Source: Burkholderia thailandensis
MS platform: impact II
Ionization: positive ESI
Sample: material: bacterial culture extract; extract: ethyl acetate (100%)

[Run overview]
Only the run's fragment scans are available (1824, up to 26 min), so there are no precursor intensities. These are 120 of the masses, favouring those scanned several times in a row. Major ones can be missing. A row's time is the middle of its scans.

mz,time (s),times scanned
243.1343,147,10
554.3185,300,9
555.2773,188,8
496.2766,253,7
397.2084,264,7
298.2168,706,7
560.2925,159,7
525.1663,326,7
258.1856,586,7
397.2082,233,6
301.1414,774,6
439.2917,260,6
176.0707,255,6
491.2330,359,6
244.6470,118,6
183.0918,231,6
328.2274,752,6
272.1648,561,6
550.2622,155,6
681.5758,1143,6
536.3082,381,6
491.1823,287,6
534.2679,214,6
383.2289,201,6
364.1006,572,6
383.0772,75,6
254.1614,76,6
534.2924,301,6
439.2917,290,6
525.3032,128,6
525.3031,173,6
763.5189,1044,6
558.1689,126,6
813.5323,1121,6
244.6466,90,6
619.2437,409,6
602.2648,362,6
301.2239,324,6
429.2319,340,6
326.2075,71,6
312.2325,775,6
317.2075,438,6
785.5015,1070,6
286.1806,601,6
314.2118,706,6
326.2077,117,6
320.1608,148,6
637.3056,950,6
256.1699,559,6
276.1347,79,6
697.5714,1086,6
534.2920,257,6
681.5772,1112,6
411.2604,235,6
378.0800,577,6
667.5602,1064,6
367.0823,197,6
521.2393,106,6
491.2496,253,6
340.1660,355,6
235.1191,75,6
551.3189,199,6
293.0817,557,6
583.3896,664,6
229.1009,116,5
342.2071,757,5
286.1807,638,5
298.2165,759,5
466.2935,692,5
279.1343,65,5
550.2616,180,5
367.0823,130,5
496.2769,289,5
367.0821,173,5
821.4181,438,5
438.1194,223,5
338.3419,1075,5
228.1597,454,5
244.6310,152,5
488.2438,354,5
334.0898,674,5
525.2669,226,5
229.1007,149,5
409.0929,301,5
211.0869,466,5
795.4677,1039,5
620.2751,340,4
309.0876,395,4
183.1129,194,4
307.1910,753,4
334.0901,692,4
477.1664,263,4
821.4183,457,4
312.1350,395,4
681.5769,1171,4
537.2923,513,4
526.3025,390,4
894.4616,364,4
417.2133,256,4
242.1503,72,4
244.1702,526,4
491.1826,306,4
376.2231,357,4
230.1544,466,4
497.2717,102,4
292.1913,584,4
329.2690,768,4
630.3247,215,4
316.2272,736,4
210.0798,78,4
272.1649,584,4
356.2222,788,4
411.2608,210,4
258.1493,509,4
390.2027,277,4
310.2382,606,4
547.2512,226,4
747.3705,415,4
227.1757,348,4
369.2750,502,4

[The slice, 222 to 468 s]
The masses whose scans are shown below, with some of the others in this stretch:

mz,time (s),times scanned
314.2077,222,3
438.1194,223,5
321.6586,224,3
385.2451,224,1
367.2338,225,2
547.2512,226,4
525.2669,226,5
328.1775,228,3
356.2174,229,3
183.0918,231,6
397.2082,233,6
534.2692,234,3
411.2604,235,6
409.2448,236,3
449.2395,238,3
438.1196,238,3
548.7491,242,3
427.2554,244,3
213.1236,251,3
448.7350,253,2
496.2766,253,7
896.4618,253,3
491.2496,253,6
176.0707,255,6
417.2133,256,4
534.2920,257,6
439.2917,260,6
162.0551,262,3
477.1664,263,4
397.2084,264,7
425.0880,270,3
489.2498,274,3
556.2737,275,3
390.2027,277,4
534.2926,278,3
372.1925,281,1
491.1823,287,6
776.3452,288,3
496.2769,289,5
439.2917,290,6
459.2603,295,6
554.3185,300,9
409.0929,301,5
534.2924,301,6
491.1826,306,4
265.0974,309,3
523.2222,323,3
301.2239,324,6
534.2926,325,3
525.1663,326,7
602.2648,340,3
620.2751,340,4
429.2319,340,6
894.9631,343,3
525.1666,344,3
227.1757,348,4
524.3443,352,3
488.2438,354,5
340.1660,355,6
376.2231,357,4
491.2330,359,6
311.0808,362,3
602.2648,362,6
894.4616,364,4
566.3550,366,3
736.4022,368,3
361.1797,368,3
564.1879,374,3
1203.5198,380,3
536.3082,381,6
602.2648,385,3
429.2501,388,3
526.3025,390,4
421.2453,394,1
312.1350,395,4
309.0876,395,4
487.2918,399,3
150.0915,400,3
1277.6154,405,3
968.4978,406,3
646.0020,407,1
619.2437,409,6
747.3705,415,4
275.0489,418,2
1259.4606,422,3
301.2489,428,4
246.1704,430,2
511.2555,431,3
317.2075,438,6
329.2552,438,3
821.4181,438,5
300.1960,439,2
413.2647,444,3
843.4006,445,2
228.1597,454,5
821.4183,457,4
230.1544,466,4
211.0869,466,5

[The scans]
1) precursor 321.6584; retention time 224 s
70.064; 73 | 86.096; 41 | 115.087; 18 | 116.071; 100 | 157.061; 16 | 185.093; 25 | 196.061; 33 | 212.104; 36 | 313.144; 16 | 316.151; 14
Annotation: Small ions: 116.071 C5H10NO2+, 115.087 C5H11N2O+, 86.096 C5H12N+.

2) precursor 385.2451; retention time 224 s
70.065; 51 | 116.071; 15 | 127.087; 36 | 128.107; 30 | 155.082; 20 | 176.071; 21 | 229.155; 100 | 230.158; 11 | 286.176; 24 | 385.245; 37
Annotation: Ion formula probably C18H33N4O5+. Another ion of the same compound would help confirm this. Estimated probability 0.86.
Annotated peaks: 70.065 C4H8N+; 116.071 C5H10NO2+; 127.087 C6H11N2O+; 128.107 C7H14NO+; 155.082 C7H11N2O2+; 176.071 C10H10NO2+; 229.155 C11H21N2O3+; 286.176 C13H24N3O4+; 385.245 C18H33N4O5+ (precursor)

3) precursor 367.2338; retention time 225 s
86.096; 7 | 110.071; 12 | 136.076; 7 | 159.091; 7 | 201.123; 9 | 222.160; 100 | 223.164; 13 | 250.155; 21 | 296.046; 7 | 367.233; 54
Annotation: Ion C18H31N4O4+, likely [M+H]+ of C18H30N4O4; structure open. Estimated probability 0.86.
Annotated peaks: 86.096 C5H12N+; 110.071 C5H8N3+; 136.076 C8H10NO+; 159.091 C10H11N2+; 201.123 C9H17N2O3+; 222.160 C12H20N3O+; 250.155 C13H20N3O2+; 367.233 C18H31N4O4+ (precursor)

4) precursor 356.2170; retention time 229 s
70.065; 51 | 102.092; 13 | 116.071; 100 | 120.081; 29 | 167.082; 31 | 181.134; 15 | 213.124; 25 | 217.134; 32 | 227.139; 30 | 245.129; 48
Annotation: Formula candidates: C17H30N3O5+ 0.12. Small ions: 167.082 C8H11N2O2+, 120.081 C8H10N+, 116.071 C5H10NO2+, 70.065 C4H8N+.

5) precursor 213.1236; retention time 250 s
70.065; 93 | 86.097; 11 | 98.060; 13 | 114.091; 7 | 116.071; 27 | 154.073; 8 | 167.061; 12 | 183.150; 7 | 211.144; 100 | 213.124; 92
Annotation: Ion C10H17N2O3+, likely [M+H]+ of C10H16N2O3; structure open. Estimated probability 0.98. Class: Carboxylic acids and derivatives.
Candidates for C10H16N2O3 [M+H]+, with the chance of each: Pro-Pro, O=C(O)C1CCCN1C(=O)C1CCCN1: 0.49; other: 0.51
Annotated peaks: 70.065 C4H8N+; 86.097 C5H12N+; 98.060 C5H8NO+; 114.091 C6H12NO+; 116.071 C5H10NO2+; 213.124 C10H17N2O3+ (precursor)

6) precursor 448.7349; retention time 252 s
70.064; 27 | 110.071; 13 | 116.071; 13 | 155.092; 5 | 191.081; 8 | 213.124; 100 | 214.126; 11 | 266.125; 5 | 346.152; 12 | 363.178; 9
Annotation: Small ions: 155.092 C6H11N4O+, 116.071 C5H10NO2+, 110.071 C5H8N3+.

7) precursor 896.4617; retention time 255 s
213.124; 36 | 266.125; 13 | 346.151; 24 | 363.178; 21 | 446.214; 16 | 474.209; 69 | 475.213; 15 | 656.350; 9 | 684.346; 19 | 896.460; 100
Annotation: Ion formula probably C42H62N11O11+. Estimated probability 0.56.
Annotated peaks: 213.124 C10H17N2O3+; 266.125 C11H16N5O3+; 684.346 C32H46N9O8+; 896.460 C42H62N11O11+ (precursor)

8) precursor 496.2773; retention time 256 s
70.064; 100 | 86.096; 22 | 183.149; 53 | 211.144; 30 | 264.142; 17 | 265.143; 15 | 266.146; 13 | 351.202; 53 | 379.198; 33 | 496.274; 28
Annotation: Ion C23H38N5O7+, likely [M+H]+ of C23H37N5O7; structure open. Estimated probability 0.97. Class: Polypeptides.
Annotated peaks: 70.064 C4H8N+; 86.096 C5H12N+; 183.149 C10H19N2O+; 211.144 C11H19N2O2+; 265.143 C15H21O4+; 266.146 C8H20N5O5+; 351.202 C17H27N4O4+; 379.198 C18H27N4O5+; 496.274 C23H38N5O7+ (precursor)

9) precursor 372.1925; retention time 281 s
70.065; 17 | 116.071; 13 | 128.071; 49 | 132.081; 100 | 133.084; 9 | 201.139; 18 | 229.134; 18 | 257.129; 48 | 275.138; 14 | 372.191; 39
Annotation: Ion C20H26N3O4+, likely [M+H]+ of C20H25N3O4; structure open. Estimated probability 0.73. Class: Carboxylic acids and derivatives.
Annotated peaks: 70.065 C4H8N+; 116.071 C5H10NO2+; 128.071 C6H10NO2+; 132.081 C9H10N+; 201.139 C13H17N2+; 229.134 C14H17N2O+; 257.129 C15H17N2O2+; 275.138 C15H19N2O3+; 372.191 C20H26N3O4+ (precursor)

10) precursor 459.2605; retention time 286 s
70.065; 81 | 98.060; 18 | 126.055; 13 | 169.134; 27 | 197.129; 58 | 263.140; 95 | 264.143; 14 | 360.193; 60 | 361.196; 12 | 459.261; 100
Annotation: Ion C24H35N4O5+, likely [M+H]+ of C24H34N4O5; structure open. Estimated probability 1.00. Class: Polypeptides.
Candidates for C24H34N4O5 [M+H]+, with the chance of each: CC(C)C(N)C(=O)N1CCCC1C(=O)N1CCCC1C(=O)NC(Cc1ccccc1)C(=O)O (in silico): 0.22; other: 0.78
Annotated peaks: 70.065 C4H8N+; 98.060 C5H8NO+; 126.055 C6H8NO2+; 169.134 C9H17N2O+; 197.129 C10H17N2O2+; 459.261 C24H35N4O5+ (precursor)

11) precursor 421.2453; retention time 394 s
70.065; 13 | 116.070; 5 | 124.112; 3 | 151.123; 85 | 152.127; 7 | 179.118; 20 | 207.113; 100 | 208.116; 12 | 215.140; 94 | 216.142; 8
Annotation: Ion C21H33N4O5+, likely [M+H]+ of C21H32N4O5; structure open. Estimated probability 0.84. Class: Carboxylic acids and derivatives.
Annotated peaks: 70.065 C4H8N+; 116.070 C5H10NO2+; 151.123 C9H15N2+; 179.118 C10H15N2O+; 207.113 C11H15N2O2+; 215.140 C10H19N2O3+

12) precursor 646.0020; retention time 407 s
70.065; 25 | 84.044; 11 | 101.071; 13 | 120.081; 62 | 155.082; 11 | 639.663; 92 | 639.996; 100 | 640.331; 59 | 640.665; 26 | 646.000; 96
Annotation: Small ions: 155.082 C7H11N2O2+, 120.081 C8H10N+, 101.071 C4H9N2O+, 84.044 C4H6NO+, 70.065 C4H8N+.

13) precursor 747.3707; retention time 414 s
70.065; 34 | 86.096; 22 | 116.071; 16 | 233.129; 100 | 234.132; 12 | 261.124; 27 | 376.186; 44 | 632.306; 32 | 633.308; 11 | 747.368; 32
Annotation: Ion C39H51N6O9+, likely [M+H]+ of C39H50N6O9; structure open. Estimated probability 0.99. Class: Polypeptides.
Candidates for C39H50N6O9 [M+H]+, with the chance of each: CC(C)CC(NC(=O)C(Cc1ccccc1)NC(=O)C1CCC(=O)N1)C(=O)N1CCCC1C(=O)NC(Cc1ccc(O)cc1)C(=O)N1CCCC1C(=O)O (in silico): 0.16; other: 0.84
Annotated peaks: 70.065 C4H8N+; 86.096 C5H12N+; 116.071 C5H10NO2+; 233.129 C13H17N2O2+; 376.186 C19H26N3O5+; 632.306 C34H42N5O7+; 747.368 C39H51N6O9+ (precursor)

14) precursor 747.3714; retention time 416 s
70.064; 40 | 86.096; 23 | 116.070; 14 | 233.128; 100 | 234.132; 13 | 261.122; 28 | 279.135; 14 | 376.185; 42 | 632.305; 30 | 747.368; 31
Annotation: Ion C39H51N6O9+, likely [M+H]+ of C39H50N6O9; structure open. Estimated probability 0.99. Class: Polypeptides.
Candidates for C39H50N6O9 [M+H]+, with the chance of each: CC(C)CC(NC(=O)C(Cc1ccccc1)NC(=O)C1CCC(=O)N1)C(=O)N1CCCC1C(=O)NC(Cc1ccc(O)cc1)C(=O)N1CCCC1C(=O)O (in silico): 0.16; other: 0.84
Annotated peaks: 70.064 C4H8N+; 86.096 C5H12N+; 116.070 C5H10NO2+; 233.128 C13H17N2O2+; 747.368 C39H51N6O9+ (precursor)

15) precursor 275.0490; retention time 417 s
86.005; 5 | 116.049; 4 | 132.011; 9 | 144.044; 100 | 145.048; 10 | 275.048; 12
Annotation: Ion C13H11N2O3S+, likely [M+H]+ of C13H10N2O3S; structure open. Estimated probability 0.98.
Candidates for C13H10N2O3S [M+H]+, with the chance of each: Indolokine A4, O=C(C1=NC(C(=O)O)CS1)c1c[nH]c2ccccc12: 0.49; other: 0.51
Annotated peaks: 86.005 C3H4NS+; 132.011 C4H6NO2S+; 144.044 C9H6NO+; 275.048 C13H11N2O3S+ (precursor)

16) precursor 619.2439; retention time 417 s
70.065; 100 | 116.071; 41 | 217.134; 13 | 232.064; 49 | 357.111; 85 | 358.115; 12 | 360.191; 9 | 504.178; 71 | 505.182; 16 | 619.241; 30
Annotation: Ion C29H39N4O9S+, likely [M+H]+ of C29H38N4O9S; structure open. Estimated probability 0.98. Class: Carboxylic acids and derivatives.
Annotated peaks: 70.065 C4H8N+; 116.071 C5H10NO2+; 217.134 C13H17N2O+; 232.064 C9H14NO4S+; 357.111 C15H21N2O6S+; 360.191 C19H26N3O4+; 504.178 C24H30N3O7S+; 619.241 C29H39N4O9S+ (precursor)

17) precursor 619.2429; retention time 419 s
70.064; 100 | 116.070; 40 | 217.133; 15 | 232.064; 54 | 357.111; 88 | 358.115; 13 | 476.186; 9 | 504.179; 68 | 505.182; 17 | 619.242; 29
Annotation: Ion C29H39N4O9S+, likely [M+H]+ of C29H38N4O9S; structure open. Estimated probability 0.98. Class: Carboxylic acids and derivatives.
Annotated peaks: 70.064 C4H8N+; 116.070 C5H10NO2+; 217.133 C13H17N2O+; 232.064 C9H14NO4S+; 357.111 C15H21N2O6S+; 476.186 C23H30N3O6S+; 504.179 C24H30N3O7S+; 619.242 C29H39N4O9S+ (precursor)

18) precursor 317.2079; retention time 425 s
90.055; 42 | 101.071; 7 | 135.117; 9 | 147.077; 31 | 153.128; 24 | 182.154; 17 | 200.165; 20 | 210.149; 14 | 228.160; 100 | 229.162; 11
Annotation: Ion C15H29N2O5+, likely [M+H]+ of C15H28N2O5; structure open. Estimated probability 1.00. Class: Carboxylic acids and derivatives.
Candidates for C15H28N2O5 [M+H]+, with the chance of each: CCCCCCCC(O)CC(=O)NCC(=O)NC(C)C(=O)O (in silico): 0.21; other: 0.79
Annotated peaks: 90.055 C3H8NO2+; 101.071 C4H9N2O+; 135.117 C10H15+; 147.077 C5H11N2O3+; 153.128 C10H17O+; 182.154 C11H20NO+; 200.165 C11H22NO2+; 210.149 C12H20NO2+; 228.160 C12H22NO3+

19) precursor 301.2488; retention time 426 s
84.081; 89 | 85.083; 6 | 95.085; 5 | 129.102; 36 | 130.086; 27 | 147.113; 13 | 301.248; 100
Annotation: [M+H]+ of C16H32N2O3: Lys-C10:0, CCCCCCCCCC(=O)NC(CCCCN)C(=O)O, or an isomer much like it. Estimated probability 0.97. Class: Carboxylic acids and derivatives.
Candidates for C16H32N2O3 [M+H]+, with the chance of each: Lys-C10:0, CCCCCCCCCC(=O)NC(CCCCN)C(=O)O: 0.33; other: 0.67
Annotated peaks: 84.081 C5H10N+; 95.085 C7H11+; 129.102 C6H13N2O+; 130.086 C6H12NO2+; 147.113 C6H15N2O2+; 301.248 C16H33N2O3+ (precursor)

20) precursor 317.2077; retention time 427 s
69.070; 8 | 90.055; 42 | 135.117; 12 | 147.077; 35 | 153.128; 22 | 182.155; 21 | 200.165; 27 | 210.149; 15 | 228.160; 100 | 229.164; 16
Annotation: Ion C15H29N2O5+, likely [M+H]+ of C15H28N2O5; structure open. Estimated probability 1.00. Class: Carboxylic acids and derivatives.
Candidates for C15H28N2O5 [M+H]+, with the chance of each: CCCCCCCC(O)CC(=O)NCC(=O)NC(C)C(=O)O (in silico): 0.21; other: 0.79
Annotated peaks: 69.070 C5H9+; 90.055 C3H8NO2+; 135.117 C10H15+; 147.077 C5H11N2O3+; 153.128 C10H17O+; 182.155 C11H20NO+; 200.165 C11H22NO2+; 210.149 C12H20NO2+; 228.160 C12H22NO3+

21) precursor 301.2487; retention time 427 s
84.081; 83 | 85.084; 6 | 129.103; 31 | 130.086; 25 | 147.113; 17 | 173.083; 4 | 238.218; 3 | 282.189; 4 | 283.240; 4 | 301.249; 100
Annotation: [M+H]+ of C16H32N2O3: Lys-C10:0, CCCCCCCCCC(=O)NC(CCCCN)C(=O)O, or an isomer much like it. Estimated probability 0.97. Class: Carboxylic acids and derivatives.
Candidates for C16H32N2O3 [M+H]+, with the chance of each: Lys-C10:0, CCCCCCCCCC(=O)NC(CCCCN)C(=O)O: 0.33; other: 0.67
Annotated peaks: 84.081 C5H10N+; 129.103 C6H13N2O+; 130.086 C6H12NO2+; 147.113 C6H15N2O2+; 301.249 C16H33N2O3+ (precursor)

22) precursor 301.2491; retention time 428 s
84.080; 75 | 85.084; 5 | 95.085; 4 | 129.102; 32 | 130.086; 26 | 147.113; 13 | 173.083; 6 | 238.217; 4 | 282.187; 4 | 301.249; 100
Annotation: [M+H]+ of C16H32N2O3: Lys-C10:0, CCCCCCCCCC(=O)NC(CCCCN)C(=O)O, or an isomer much like it. Estimated probability 0.97. Class: Carboxylic acids and derivatives.
Candidates for C16H32N2O3 [M+H]+, with the chance of each: Lys-C10:0, CCCCCCCCCC(=O)NC(CCCCN)C(=O)O: 0.33; other: 0.67
Annotated peaks: 84.080 C5H10N+; 95.085 C7H11+; 129.102 C6H13N2O+; 130.086 C6H12NO2+; 147.113 C6H15N2O2+; 238.217 C15H28NO+; 301.249 C16H33N2O3+ (precursor)

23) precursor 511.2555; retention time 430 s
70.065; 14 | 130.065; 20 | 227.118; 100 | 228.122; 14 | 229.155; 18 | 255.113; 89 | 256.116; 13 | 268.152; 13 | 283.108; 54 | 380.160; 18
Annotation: Ion C27H35N4O6+, likely [M+H]+ of C27H34N4O6; structure open. Estimated probability 0.97.
Annotated peaks: 70.065 C4H8N+; 130.065 C9H8N+; 227.118 C14H15N2O+; 229.155 C11H21N2O3+; 255.113 C15H15N2O2+; 268.152 C12H20N4O3+•; 283.108 C16H15N2O3+; 380.160 C21H22N3O4+

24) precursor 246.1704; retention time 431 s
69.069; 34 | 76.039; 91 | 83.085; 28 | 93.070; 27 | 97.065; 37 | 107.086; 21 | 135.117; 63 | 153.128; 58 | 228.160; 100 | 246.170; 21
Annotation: [M+H]+, C12H23NO4, CCCCCCCC(O)CC(=O)NCC(=O)O, 3-hydroxydecanoyl glycine [level 2] A positional isomer or stereoisomer could give the same spectrum.
Annotated peaks: 69.069 C5H9+; 76.039 C2H6NO2+; 83.085 C6H11+; 93.070 C7H9+; 97.065 C6H9O+; 107.086 C8H11+; 135.117 C10H15+; 153.128 C10H17O+; 228.160 C12H22NO3+; 246.170 C12H24NO4+ (precursor)

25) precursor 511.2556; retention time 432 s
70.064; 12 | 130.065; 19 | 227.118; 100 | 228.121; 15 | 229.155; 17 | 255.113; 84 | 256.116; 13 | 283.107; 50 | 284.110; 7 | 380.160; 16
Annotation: Ion C27H35N4O6+, likely [M+H]+ of C27H34N4O6; structure open. Estimated probability 0.97.
Annotated peaks: 70.064 C4H8N+; 130.065 C9H8N+; 227.118 C14H15N2O+; 229.155 C11H21N2O3+; 255.113 C15H15N2O2+; 283.107 C16H15N2O3+; 380.160 C21H22N3O4+

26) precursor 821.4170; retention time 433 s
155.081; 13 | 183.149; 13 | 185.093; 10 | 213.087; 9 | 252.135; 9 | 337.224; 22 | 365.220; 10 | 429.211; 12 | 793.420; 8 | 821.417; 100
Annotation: Ion C41H57N8O10+, likely [M+H]+ of C41H56N8O10; structure open. Estimated probability 0.91. Class: Carboxylic acids and derivatives.
Annotated peaks: 155.081 C7H11N2O2+; 183.149 C10H19N2O+; 213.087 C9H13N2O4+; 252.135 C12H18N3O3+; 337.224 C17H29N4O3+; 365.220 C19H25N8+; 429.211 C21H33O9+; 821.417 C41H57N8O10+ (precursor)

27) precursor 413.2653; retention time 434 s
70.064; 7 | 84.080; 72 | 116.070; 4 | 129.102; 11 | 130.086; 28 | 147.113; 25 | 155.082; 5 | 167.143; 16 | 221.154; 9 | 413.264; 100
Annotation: Ion C21H37N2O6+, likely [M+H]+ of C21H36N2O6; structure open. Estimated probability 0.98. Class: Carboxylic acids and derivatives.
Annotated peaks: 84.080 C5H10N+; 116.070 C5H10NO2+; 129.102 C6H13N2O+; 130.086 C6H12NO2+; 147.113 C6H15N2O2+; 155.082 C7H11N2O2+; 167.143 C11H19O+; 221.154 C14H21O2+; 413.264 C21H37N2O6+ (precursor)

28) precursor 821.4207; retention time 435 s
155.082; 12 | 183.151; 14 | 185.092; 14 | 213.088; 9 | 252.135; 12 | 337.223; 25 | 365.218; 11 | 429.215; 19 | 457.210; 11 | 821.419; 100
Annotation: Ion C41H57N8O10+, likely [M+H]+ of C41H56N8O10; structure open. Estimated probability 0.92. Class: Carboxylic acids and derivatives.
Annotated peaks: 155.082 C7H11N2O2+; 185.092 C8H13N2O3+; 252.135 C14H20O4+•; 821.419 C41H57N8O10+ (precursor)

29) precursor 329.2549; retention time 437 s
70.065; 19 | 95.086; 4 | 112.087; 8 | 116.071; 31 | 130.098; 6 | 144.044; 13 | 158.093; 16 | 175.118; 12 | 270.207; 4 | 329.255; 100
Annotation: Ion C16H33N4O3+, likely [M+H]+ of C16H32N4O3; structure open. Estimated probability 0.97. Class: Carboxylic acids and derivatives.
Annotated peaks: 70.065 C4H8N+; 95.086 C7H11+; 112.087 C5H10N3+; 116.071 C5H10NO2+; 130.098 C5H12N3O+; 144.044 C9H6NO+; 158.093 C6H12N3O2+; 175.118 C6H15N4O2+; 270.207 C15H28NO3+; 329.255 C16H33N4O3+ (precursor)

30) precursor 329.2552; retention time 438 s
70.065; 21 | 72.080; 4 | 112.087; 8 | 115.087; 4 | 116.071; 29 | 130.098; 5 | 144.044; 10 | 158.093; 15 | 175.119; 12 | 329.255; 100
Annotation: Ion C16H33N4O3+, likely [M+H]+ of C16H32N4O3; structure open. Estimated probability 0.98. Class: Carboxylic acids and derivatives.
Annotated peaks: 70.065 C4H8N+; 72.080 C4H10N+; 112.087 C5H10N3+; 115.087 C5H11N2O+; 116.071 C5H10NO2+; 130.098 C5H12N3O+; 144.044 C9H6NO+; 158.093 C6H12N3O2+; 175.119 C6H15N4O2+; 329.255 C16H33N4O3+ (precursor)

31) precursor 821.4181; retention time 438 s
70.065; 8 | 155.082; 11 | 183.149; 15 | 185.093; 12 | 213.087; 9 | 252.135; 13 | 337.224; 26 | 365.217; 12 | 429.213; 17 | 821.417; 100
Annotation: Ion C41H57N8O10+, likely [M+H]+ of C41H56N8O10; structure open. Estimated probability 0.92. Class: Carboxylic acids and derivatives.
Annotated peaks: 70.065 C4H8N+; 155.082 C7H11N2O2+; 183.149 C10H19N2O+; 185.093 C8H13N2O3+; 213.087 C9H13N2O4+; 252.135 C12H18N3O3+; 365.217 C17H33O8+; 821.417 C41H57N8O10+ (precursor)

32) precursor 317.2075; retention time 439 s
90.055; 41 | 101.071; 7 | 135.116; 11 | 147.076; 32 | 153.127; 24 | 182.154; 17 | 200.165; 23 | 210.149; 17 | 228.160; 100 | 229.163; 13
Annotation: Ion C15H29N2O5+, likely [M+H]+ of C15H28N2O5; structure open. Estimated probability 1.00. Class: Carboxylic acids and derivatives.
Candidates for C15H28N2O5 [M+H]+, with the chance of each: CCCCCCCC(O)CC(=O)NCC(=O)NC(C)C(=O)O (in silico): 0.21; other: 0.79
Annotated peaks: 90.055 C3H8NO2+; 101.071 C4H9N2O+; 135.116 C10H15+; 147.076 C5H11N2O3+; 153.127 C10H17O+; 182.154 C11H20NO+; 200.165 C11H22NO2+; 210.149 C12H20NO2+; 228.160 C12H22NO3+

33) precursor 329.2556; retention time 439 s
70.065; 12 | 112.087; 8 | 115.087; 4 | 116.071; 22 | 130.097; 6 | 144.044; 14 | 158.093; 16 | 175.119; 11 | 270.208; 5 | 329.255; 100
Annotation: [M+H]+ of C16H32N4O3; a weak lead is C10:0 N-Acyl Arginine, CCCCCCCCCC(=O)NC(CCCNC(=N)N)C(=O)O or something close to it. This structure is predicted, not taken from a compound database. Estimated probability 0.50. Class: Carboxylic acids and derivatives.
Annotated peaks: 70.065 C4H8N+; 112.087 C5H10N3+; 115.087 C5H11N2O+; 116.071 C5H10NO2+; 130.097 C5H12N3O+; 144.044 C9H6NO+; 158.093 C6H12N3O2+; 175.119 C6H15N4O2+; 329.255 C16H33N4O3+ (precursor)

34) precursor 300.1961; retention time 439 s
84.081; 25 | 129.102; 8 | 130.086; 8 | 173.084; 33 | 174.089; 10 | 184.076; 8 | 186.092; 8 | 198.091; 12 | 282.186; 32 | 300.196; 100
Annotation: Ion C19H26NO2+, likely [M+H]+ of C19H25NO2; structure open. Estimated probability 0.98. Class: Quinolines and derivatives.
Candidates for C19H25NO2 [M+H]+, with the chance of each: 1-hydroxy-3-methyl-2-[(E)-non-2-enyl]quinolin-4-one, CCCCCCC=CCc1c(C)c(=O)c2ccccc2n1O: 0.29; 2-[(E)-1-hydroxynon-2-enyl]-3-methyl-1H-quinolin-4-one, CCCCCCC=CC(O)c1[nH]c2ccccc2c(=O)c1C: 0.08; other: 0.63
Annotated peaks: 84.081 C5H10N+; 130.086 C6H12NO2+; 173.084 C11H11NO+•; 184.076 C12H10NO+; 186.092 C12H12NO+; 198.091 C13H12NO+; 282.186 C19H24NO+; 300.196 C19H26NO2+ (precursor)

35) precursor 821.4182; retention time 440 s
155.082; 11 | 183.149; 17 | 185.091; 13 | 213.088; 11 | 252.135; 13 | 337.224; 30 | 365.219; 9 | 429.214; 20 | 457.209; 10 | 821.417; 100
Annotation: Ion C41H57N8O10+, likely [M+H]+ of C41H56N8O10; structure open. Estimated probability 0.92. Class: Carboxylic acids and derivatives.
Annotated peaks: 155.082 C7H11N2O2+; 183.149 C10H19N2O+; 185.091 C8H13N2O3+; 252.135 C14H20O4+•; 821.417 C41H57N8O10+ (precursor)

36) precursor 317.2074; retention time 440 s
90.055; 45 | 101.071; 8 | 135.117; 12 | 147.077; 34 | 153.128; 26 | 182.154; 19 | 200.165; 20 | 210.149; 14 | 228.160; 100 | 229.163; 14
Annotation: Ion C15H29N2O5+, likely [M+H]+ of C15H28N2O5; structure open. Estimated probability 1.00. Class: Carboxylic acids and derivatives.
Candidates for C15H28N2O5 [M+H]+, with the chance of each: CCCCCCCC(O)CC(=O)NCC(=O)NC(C)C(=O)O (in silico): 0.21; other: 0.79
Annotated peaks: 90.055 C3H8NO2+; 101.071 C4H9N2O+; 135.117 C10H15+; 147.077 C5H11N2O3+; 153.128 C10H17O+; 182.154 C11H20NO+; 200.165 C11H22NO2+; 210.149 C12H20NO2+; 228.160 C12H22NO3+

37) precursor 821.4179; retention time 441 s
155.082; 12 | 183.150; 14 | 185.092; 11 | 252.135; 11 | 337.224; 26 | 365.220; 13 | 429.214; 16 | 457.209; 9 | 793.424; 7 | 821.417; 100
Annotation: Ion C41H57N8O10+, likely [M+H]+ of C41H56N8O10; structure open. Estimated probability 0.92. Class: Carboxylic acids and derivatives.
Annotated peaks: 155.082 C7H11N2O2+; 183.150 C10H19N2O+; 185.092 C8H13N2O3+; 252.135 C12H18N3O3+; 337.224 C17H29N4O3+; 365.220 C19H25N8+; 793.424 C40H57N8O9+; 821.417 C41H57N8O10+ (precursor)

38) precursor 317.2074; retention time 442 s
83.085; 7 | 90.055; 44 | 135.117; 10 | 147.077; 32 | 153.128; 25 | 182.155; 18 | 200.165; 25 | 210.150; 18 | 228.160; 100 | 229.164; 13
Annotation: Ion C15H29N2O5+, likely [M+H]+ of C15H28N2O5; structure open. Estimated probability 1.00. Class: Carboxylic acids and derivatives.
Candidates for C15H28N2O5 [M+H]+, with the chance of each: CCCCCCCC(O)CC(=O)NCC(=O)NC(C)C(=O)O (in silico): 0.21; other: 0.79
Annotated peaks: 83.085 C6H11+; 90.055 C3H8NO2+; 135.117 C10H15+; 147.077 C5H11N2O3+; 153.128 C10H17O+; 182.155 C11H20NO+; 200.165 C11H22NO2+; 210.150 C12H20NO2+; 228.160 C12H22NO3+

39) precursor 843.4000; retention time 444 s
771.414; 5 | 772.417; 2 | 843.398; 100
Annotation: Ion C41H56N8NaO10+, likely [M+Na]+ of C41H56N8O10; structure open. Another ion of the same compound would help confirm this. Estimated probability 0.80.
Annotated peaks: 771.414 C39H56N8NaO7+; 843.398 C41H56N8NaO10+ (precursor)

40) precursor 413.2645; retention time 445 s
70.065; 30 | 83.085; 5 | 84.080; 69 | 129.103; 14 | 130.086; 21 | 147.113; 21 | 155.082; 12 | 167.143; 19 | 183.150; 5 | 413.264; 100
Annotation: Ion C21H37N2O6+, likely [M+H]+ of C21H36N2O6; structure open. Estimated probability 0.98. Class: Carboxylic acids and derivatives.
Annotated peaks: 70.065 C4H8N+; 83.085 C6H11+; 84.080 C5H10N+; 129.103 C6H13N2O+; 130.086 C6H12NO2+; 147.113 C6H15N2O2+; 155.082 C7H11N2O2+; 167.143 C11H19O+; 183.150 C10H19N2O+; 413.264 C21H37N2O6+ (precursor)

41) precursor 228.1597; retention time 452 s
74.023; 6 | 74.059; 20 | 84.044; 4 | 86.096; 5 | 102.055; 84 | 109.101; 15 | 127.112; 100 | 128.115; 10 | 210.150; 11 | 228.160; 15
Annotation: [M+H]+ of C12H21NO3. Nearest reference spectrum C8-homoserine lactone, C(CCCC)CCC(=O)NC1CCOC1=O; the fit is partial, so an isomer is as likely. (Organic acids and derivatives > Carboxylic acids and derivatives).
Annotated peaks: 102.055 C4H8NO2+; 109.101 C8H13+; 127.112 C8H15O+; 228.160 C12H22NO3+ (precursor)

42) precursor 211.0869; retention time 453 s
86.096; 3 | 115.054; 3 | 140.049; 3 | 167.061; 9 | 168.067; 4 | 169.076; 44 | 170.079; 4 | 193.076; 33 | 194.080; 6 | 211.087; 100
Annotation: Formula C13H10N2O, ion [M+H]+. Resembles 1-acetyl beta carboline (c12[nH]c3ccccc3c1ccnc2C(C)=O) but not peak for peak; possibly an isomer. Class: Harmala alkaloids.
Annotated peaks: 167.061 C11H7N2+; 169.076 C11H9N2+; 193.076 C13H9N2+; 211.087 C13H11N2O+ (precursor)

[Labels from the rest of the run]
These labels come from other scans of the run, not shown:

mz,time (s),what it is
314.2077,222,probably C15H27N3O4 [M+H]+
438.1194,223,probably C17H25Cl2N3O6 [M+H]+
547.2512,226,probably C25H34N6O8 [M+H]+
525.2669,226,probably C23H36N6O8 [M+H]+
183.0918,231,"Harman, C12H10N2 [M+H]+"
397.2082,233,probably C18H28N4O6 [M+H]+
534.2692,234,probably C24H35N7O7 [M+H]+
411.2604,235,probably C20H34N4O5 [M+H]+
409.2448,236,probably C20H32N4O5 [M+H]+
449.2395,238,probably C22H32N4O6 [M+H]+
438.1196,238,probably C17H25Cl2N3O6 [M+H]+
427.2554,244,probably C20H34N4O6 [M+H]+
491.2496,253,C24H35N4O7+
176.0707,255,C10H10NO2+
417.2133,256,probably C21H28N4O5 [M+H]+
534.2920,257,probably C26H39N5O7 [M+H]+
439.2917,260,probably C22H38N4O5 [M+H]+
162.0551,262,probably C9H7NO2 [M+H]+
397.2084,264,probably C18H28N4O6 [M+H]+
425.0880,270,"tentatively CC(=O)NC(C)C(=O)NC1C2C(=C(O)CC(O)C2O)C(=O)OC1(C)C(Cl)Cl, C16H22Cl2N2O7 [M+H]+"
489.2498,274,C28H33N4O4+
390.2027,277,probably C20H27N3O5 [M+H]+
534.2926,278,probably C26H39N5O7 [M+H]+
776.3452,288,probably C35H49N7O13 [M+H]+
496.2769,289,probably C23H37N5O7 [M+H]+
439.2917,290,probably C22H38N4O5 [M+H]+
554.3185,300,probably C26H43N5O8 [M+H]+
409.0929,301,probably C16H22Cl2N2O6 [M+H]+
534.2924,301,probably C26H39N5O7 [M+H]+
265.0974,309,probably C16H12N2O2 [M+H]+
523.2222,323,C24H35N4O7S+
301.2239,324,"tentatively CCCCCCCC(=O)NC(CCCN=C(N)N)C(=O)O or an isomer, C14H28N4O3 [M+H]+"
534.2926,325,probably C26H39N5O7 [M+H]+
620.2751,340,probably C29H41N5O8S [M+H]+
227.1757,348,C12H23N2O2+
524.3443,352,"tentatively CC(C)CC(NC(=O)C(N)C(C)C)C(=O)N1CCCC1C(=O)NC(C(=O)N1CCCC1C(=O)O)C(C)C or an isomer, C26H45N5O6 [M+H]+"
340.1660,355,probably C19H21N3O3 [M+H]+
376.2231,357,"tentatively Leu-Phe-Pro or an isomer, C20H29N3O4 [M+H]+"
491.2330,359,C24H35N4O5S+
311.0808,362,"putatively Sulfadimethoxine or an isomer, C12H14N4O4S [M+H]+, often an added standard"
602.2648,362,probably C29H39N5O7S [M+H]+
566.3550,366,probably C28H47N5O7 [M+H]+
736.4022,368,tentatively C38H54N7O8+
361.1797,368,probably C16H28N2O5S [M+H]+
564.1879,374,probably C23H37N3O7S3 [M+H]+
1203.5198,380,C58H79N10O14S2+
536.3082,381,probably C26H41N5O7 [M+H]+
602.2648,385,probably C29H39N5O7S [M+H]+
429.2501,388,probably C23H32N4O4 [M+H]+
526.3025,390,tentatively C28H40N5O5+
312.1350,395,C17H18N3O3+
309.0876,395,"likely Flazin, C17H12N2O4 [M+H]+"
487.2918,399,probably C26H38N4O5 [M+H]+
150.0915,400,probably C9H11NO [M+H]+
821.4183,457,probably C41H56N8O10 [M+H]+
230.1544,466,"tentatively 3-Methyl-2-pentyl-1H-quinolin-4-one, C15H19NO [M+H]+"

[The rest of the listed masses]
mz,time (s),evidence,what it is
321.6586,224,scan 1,no label
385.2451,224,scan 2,tentatively C18H33N4O5+
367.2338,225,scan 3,probably C18H30N4O4 [M+H]+
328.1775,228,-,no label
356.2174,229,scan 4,no label
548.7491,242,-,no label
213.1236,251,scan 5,probably C10H16N2O3 [M+H]+
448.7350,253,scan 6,no label
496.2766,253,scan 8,probably C23H37N5O7 [M+H]+
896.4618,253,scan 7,tentatively C42H62N11O11+
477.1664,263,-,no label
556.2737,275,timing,probably [M+Na]+ of the molecule that gives 534.2926 (C26H39N5O7)
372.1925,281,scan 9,probably C20H25N3O4 [M+H]+
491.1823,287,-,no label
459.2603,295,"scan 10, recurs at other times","probably C24H34N4O5 [M+H]+ (perhaps background, or a peak's tail)"
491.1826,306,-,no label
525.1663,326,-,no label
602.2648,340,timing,probably [M+H-H2O]+ of the molecule that gives 620.2751 (C29H41N5O8S)
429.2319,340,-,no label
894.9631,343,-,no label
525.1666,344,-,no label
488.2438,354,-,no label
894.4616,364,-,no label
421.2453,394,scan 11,probably C21H32N4O5 [M+H]+
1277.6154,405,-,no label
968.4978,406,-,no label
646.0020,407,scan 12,no label
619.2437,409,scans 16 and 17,probably C29H38N4O9S [M+H]+
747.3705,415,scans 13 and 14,probably C39H50N6O9 [M+H]+
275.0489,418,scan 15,probably C13H10N2O3S [M+H]+
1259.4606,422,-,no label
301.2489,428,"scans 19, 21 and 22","Lys-C10:0 or an isomer, C16H32N2O3 [M+H]+"
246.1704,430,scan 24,"putatively 3-hydroxydecanoyl glycine, C12H23NO4 [M+H]+"
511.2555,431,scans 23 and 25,probably C27H34N4O6 [M+H]+
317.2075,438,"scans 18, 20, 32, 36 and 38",probably C15H28N2O5 [M+H]+
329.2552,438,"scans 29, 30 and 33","tentatively C10:0 N-Acyl Arginine or an isomer, C16H32N4O3 [M+H]+"
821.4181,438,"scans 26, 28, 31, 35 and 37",probably C41H56N8O10 [M+H]+
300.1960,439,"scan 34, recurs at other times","probably C19H25NO2 [M+H]+ (perhaps background, or a peak's tail)"
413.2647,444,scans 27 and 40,probably C21H36N2O6 [M+H]+
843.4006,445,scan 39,probably C41H56N8O10 [M+Na]+
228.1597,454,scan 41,"tentatively C8-homoserine lactone or an isomer, C12H21NO3 [M+H]+"
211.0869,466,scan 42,"tentatively 1-acetyl beta carboline or an isomer, C13H10N2O [M+H]+"

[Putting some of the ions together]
- At 278 s, 2 masses probably come from one molecule, C26H39N5O7: 534.2926 [M+H]+ and 556.2737 [M+Na]+.
- At 340 s, 2 masses probably come from one molecule, C29H41N5O8S: 620.2751 [M+H]+ and 602.2648 [M+H-H2O]+.